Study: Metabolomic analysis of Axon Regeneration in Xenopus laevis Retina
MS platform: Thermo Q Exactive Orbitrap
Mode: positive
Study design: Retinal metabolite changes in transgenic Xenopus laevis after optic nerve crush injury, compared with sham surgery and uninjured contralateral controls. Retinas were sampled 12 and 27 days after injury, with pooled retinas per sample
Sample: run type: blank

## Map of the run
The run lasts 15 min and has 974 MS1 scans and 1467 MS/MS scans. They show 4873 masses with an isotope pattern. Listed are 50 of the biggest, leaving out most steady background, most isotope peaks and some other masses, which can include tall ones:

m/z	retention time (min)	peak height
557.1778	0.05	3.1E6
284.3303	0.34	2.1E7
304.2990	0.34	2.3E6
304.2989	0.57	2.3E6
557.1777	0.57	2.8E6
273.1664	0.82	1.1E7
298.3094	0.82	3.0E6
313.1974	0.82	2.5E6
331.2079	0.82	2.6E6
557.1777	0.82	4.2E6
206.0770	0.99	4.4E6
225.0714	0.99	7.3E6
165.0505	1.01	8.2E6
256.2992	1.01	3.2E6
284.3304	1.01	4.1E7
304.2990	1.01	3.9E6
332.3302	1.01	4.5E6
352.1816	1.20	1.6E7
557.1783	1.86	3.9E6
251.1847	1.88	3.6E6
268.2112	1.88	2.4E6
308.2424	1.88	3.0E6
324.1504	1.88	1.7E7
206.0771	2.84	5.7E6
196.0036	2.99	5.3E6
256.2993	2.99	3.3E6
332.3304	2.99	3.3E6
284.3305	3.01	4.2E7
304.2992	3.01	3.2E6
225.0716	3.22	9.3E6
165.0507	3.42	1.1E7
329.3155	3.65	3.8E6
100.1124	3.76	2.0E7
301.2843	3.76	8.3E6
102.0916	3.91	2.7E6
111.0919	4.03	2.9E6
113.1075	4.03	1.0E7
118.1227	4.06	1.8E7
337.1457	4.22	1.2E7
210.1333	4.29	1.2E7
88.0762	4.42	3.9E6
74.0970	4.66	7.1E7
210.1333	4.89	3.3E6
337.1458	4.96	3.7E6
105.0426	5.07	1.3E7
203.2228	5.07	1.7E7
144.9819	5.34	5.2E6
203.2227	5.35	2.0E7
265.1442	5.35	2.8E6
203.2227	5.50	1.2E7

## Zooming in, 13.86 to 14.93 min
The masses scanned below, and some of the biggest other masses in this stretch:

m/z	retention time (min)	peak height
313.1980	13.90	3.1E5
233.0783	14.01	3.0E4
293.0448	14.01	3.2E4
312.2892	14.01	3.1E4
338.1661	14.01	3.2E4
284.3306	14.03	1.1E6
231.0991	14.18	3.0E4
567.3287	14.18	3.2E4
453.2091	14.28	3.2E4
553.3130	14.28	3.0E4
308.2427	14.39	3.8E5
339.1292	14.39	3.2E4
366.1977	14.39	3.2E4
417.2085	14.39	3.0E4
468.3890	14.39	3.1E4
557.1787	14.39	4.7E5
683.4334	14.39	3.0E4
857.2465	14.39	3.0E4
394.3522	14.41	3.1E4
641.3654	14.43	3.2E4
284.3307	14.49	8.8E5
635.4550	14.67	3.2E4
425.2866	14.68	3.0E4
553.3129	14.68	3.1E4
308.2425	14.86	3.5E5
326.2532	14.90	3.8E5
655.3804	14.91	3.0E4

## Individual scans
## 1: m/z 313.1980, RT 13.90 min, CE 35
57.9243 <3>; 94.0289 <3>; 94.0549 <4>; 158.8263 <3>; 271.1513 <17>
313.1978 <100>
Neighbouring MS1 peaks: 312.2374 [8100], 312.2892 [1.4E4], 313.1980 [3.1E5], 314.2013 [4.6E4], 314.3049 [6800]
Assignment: C15H30NaO5+; most likely C15H30O5 as [M+Na]+. No structure assigned. Another ion of the same compound would help confirm this. Confidence 0.90.
Annotated peaks: 313.1978: C15H30NaO5+ precursor | 271.1513: C12H24NaO5+ loss of C3H6

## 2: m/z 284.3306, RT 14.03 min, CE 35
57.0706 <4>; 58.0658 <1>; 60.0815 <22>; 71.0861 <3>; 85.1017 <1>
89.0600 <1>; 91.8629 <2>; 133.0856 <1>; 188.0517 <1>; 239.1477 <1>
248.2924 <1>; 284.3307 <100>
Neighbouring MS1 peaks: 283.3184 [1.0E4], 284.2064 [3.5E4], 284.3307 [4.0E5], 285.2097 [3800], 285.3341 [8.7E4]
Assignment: C19H42N+; most likely C19H42N as [M]+. No structure assigned. Confidence 0.98. Class: Organonitrogen compounds.
Annotated peaks: 284.3307: C19H42N+ precursor | 85.1017: C6H13+ | 71.0861: C5H11+ | 60.0815: C3H10N+ | 58.0658: C3H8N+ | 57.0706: C4H9+

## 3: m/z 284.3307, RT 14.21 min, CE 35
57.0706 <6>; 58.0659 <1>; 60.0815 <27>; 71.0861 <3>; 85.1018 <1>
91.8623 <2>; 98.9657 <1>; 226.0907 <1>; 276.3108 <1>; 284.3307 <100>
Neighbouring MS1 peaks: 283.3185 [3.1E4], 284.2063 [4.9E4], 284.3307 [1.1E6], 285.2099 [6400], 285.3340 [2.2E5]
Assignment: C19H42N+; most likely C19H42N as [M]+. No structure assigned. Confidence 0.99. Class: Organonitrogen compounds.
Annotated peaks: 284.3307: C19H42N+ precursor | 85.1018: C6H13+ | 71.0861: C5H11+ | 60.0815: C3H10N+ | 58.0659: C3H8N+ | 57.0706: C4H9+

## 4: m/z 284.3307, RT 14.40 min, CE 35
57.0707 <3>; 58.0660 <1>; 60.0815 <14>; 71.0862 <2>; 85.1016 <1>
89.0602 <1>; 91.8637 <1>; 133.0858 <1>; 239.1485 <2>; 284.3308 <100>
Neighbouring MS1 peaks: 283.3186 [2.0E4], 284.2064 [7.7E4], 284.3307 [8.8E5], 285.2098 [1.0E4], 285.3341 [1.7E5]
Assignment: C19H42N+; most likely C19H42N as [M]+. No structure assigned. Confidence 0.99. Class: Organonitrogen compounds.
Annotated peaks: 284.3308: C19H42N+ precursor | 85.1016: C6H13+ | 71.0862: C5H11+ | 60.0815: C3H10N+ | 58.0660: C3H8N+ | 57.0707: C4H9+

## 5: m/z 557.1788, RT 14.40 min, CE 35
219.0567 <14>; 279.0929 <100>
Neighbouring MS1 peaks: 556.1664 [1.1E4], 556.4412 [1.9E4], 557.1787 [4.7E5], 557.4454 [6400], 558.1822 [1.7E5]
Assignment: Composition C36H31O2P2+; not identified further.

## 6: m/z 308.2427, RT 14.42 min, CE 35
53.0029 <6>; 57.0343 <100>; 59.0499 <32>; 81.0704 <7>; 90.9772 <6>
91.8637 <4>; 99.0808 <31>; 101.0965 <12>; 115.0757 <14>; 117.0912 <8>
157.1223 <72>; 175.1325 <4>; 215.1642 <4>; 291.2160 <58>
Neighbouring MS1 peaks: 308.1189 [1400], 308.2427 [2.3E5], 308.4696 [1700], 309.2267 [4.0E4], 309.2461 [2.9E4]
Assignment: C15H34NO5+; most likely C15H30O5 as [M+NH4]+. No structure assigned. Confidence 0.97.
Ranked candidates for C15H30O5 [M+NH4]+: C=CCOCC(C)OCC(C)OCC(C)OCC(C)O: 26% | 2-[2-[2-(2-prop-2-enoxypropoxy)propoxy]propoxy]propan-1-ol, C=CCOC(C)COC(C)COC(C)COC(C)CO: 9% | CC1COC(C)COC(C)COC(C)COC(C)CO1 (in silico): 3% | other: 62%
Annotated peaks: 291.2160: C15H31O5+ loss of NH3 | 157.1223: C9H17O2+ | 117.0912: C6H13O2+ | 115.0757: C6H11O2+ | 101.0965: C6H13O+ | 99.0808: C6H11O+ | 81.0704: C6H9+ | 59.0499: C3H7O+ | 57.0343: C3H5O+ | 53.0029: C3HO+

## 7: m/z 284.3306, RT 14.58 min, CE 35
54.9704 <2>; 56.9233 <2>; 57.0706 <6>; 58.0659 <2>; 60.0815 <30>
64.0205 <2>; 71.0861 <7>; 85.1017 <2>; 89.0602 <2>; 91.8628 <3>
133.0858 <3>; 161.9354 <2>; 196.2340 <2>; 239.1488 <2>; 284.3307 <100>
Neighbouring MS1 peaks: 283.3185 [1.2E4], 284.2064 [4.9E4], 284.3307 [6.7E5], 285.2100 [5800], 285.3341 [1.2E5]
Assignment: C19H42N+; most likely C19H42N as [M]+. No structure assigned. Confidence 0.97. Class: Organonitrogen compounds.
Annotated peaks: 284.3307: C19H42N+ precursor | 85.1017: C6H13+ | 71.0861: C5H11+ | 60.0815: C3H10N+ | 58.0659: C3H8N+ | 57.0706: C4H9+

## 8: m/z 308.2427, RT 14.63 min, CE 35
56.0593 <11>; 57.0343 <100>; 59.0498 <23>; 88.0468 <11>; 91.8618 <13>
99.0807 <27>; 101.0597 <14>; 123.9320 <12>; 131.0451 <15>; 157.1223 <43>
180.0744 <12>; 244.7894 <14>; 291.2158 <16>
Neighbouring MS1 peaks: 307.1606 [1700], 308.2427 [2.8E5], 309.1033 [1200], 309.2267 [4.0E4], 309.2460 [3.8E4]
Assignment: C15H34NO5+; most likely C15H30O5 as [M+NH4]+. No structure assigned. Confidence 0.92.
Ranked candidates for C15H30O5 [M+NH4]+: C=CCOCC(C)OCC(C)OCC(C)OCC(C)O: 25% | 2-[2-[2-(2-prop-2-enoxypropoxy)propoxy]propoxy]propan-1-ol, C=CCOC(C)COC(C)COC(C)COC(C)CO: 9% | CC1COC(C)COC(C)COC(C)COC(C)CO1 (in silico): 3% | other: 63%
Annotated peaks: 291.2158: C15H31O5+ loss of NH3 | 157.1223: C9H17O2+ | 101.0597: C5H9O2+ | 99.0807: C6H11O+ | 59.0498: C3H7O+ | 57.0343: C3H5O+

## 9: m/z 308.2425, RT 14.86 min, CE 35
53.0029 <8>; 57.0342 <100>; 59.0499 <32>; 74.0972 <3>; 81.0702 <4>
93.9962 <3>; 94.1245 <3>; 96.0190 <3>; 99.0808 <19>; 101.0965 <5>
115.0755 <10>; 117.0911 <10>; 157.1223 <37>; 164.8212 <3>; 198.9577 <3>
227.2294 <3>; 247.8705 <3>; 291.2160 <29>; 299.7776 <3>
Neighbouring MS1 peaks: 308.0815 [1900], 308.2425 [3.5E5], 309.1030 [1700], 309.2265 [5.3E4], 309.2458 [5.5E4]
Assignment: C15H34NO5+; most likely C15H30O5 as [M+NH4]+. No structure assigned. Confidence 0.96.
Ranked candidates for C15H30O5 [M+NH4]+: C=CCOCC(C)OCC(C)OCC(C)OCC(C)O: 26% | 2-[2-[2-(2-prop-2-enoxypropoxy)propoxy]propoxy]propan-1-ol, C=CCOC(C)COC(C)COC(C)COC(C)CO: 9% | CC1COC(C)COC(C)COC(C)COC(C)CO1 (in silico): 3% | other: 62%
Annotated peaks: 291.2160: C15H31O5+ loss of NH3 | 157.1223: C9H17O2+ | 117.0911: C6H13O2+ | 115.0755: C6H11O2+ | 101.0965: C6H13O+ | 99.0808: C6H11O+ | 81.0702: C6H9+ | 59.0499: C3H7O+ | 57.0342: C3H5O+ | 53.0029: C3HO+

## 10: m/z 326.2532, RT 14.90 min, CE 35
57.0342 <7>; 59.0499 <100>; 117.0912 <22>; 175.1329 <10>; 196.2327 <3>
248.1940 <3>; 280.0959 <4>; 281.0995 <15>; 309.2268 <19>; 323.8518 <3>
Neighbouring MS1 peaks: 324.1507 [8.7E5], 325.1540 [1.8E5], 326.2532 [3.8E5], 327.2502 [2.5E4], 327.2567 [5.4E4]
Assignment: Likely PPG (5), CC(O)COC(C)COC(C)COC(C)COC(C)CO or a close isomer (C15H32O6, [M+NH4]+). Confidence 0.87. Class: Organooxygen compounds.
Ranked candidates for C15H32O6 [M+NH4]+: PPG (5), CC(O)COC(C)COC(C)COC(C)COC(C)CO: 34% | OCCCOCCCOCCCOCCCOCCCO: 9% | CC(O)COCC(C)OC(C)COCC(C)OC(C)CO: 3% | other: 54%
Annotated peaks: 309.2268: C15H33O6+ loss of NH3 | 175.1329: C9H19O3+ | 117.0912: C6H13O2+ | 59.0499: C3H7O+ | 57.0342: C3H5O+

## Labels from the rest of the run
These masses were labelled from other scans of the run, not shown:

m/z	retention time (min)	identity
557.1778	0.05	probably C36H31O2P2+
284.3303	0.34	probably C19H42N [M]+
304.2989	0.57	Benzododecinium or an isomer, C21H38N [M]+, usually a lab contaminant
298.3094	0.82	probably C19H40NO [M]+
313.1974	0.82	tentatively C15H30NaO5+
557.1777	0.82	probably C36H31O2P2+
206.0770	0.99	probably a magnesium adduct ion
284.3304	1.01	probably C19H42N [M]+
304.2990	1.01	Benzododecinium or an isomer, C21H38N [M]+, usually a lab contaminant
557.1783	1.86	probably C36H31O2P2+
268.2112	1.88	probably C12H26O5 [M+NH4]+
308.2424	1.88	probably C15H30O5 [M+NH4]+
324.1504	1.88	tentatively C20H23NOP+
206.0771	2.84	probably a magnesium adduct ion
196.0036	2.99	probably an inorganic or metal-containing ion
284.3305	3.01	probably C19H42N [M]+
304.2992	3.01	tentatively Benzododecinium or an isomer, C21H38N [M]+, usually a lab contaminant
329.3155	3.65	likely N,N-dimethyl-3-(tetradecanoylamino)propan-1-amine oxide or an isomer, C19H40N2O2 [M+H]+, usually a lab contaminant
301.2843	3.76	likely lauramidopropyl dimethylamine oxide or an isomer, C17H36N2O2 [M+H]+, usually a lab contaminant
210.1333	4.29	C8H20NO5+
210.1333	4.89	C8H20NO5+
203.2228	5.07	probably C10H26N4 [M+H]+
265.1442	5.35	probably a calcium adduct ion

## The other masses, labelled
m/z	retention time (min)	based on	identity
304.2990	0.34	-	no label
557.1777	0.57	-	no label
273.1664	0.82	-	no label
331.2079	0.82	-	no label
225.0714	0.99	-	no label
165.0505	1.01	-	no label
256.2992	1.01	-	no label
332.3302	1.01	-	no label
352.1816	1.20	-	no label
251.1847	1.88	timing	probably [M+H]+ of the molecule that gives 268.2112 (C12H26O5)
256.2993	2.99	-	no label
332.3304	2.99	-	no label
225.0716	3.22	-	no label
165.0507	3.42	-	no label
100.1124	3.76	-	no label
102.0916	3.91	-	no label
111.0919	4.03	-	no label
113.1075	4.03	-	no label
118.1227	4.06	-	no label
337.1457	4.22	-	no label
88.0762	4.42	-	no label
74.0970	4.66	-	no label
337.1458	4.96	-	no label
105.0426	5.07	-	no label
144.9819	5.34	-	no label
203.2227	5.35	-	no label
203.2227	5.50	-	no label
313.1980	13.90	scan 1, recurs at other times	probably C15H30O5 [M+Na]+ (perhaps background, or a peak's tail)
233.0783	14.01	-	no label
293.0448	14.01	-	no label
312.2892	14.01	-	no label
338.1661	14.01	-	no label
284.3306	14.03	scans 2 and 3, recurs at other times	probably C19H42N [M]+ (perhaps background, or a peak's tail)
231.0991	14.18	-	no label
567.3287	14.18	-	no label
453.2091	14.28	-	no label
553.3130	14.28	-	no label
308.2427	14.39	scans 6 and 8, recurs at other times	probably C15H30O5 [M+NH4]+ (perhaps background, or a peak's tail)
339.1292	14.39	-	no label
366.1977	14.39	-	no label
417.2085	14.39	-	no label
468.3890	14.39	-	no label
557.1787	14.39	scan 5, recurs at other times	probably C36H31O2P2+ (perhaps background, or a peak's tail)
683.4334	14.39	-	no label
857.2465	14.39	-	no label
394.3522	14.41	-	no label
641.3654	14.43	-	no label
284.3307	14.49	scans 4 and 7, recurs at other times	probably C19H42N [M]+ (perhaps background, or a peak's tail)
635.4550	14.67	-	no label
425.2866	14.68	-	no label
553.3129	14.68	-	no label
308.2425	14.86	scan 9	probably C15H30O5 [M+NH4]+
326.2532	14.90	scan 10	likely PPG (5) or an isomer, C15H32O6 [M+NH4]+, usually a lab contaminant
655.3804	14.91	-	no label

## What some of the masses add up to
- At 1.88 min, 2 masses probably come from one molecule, C12H26O5: 268.2112 [M+NH4]+ and 251.1847 [M+H]+.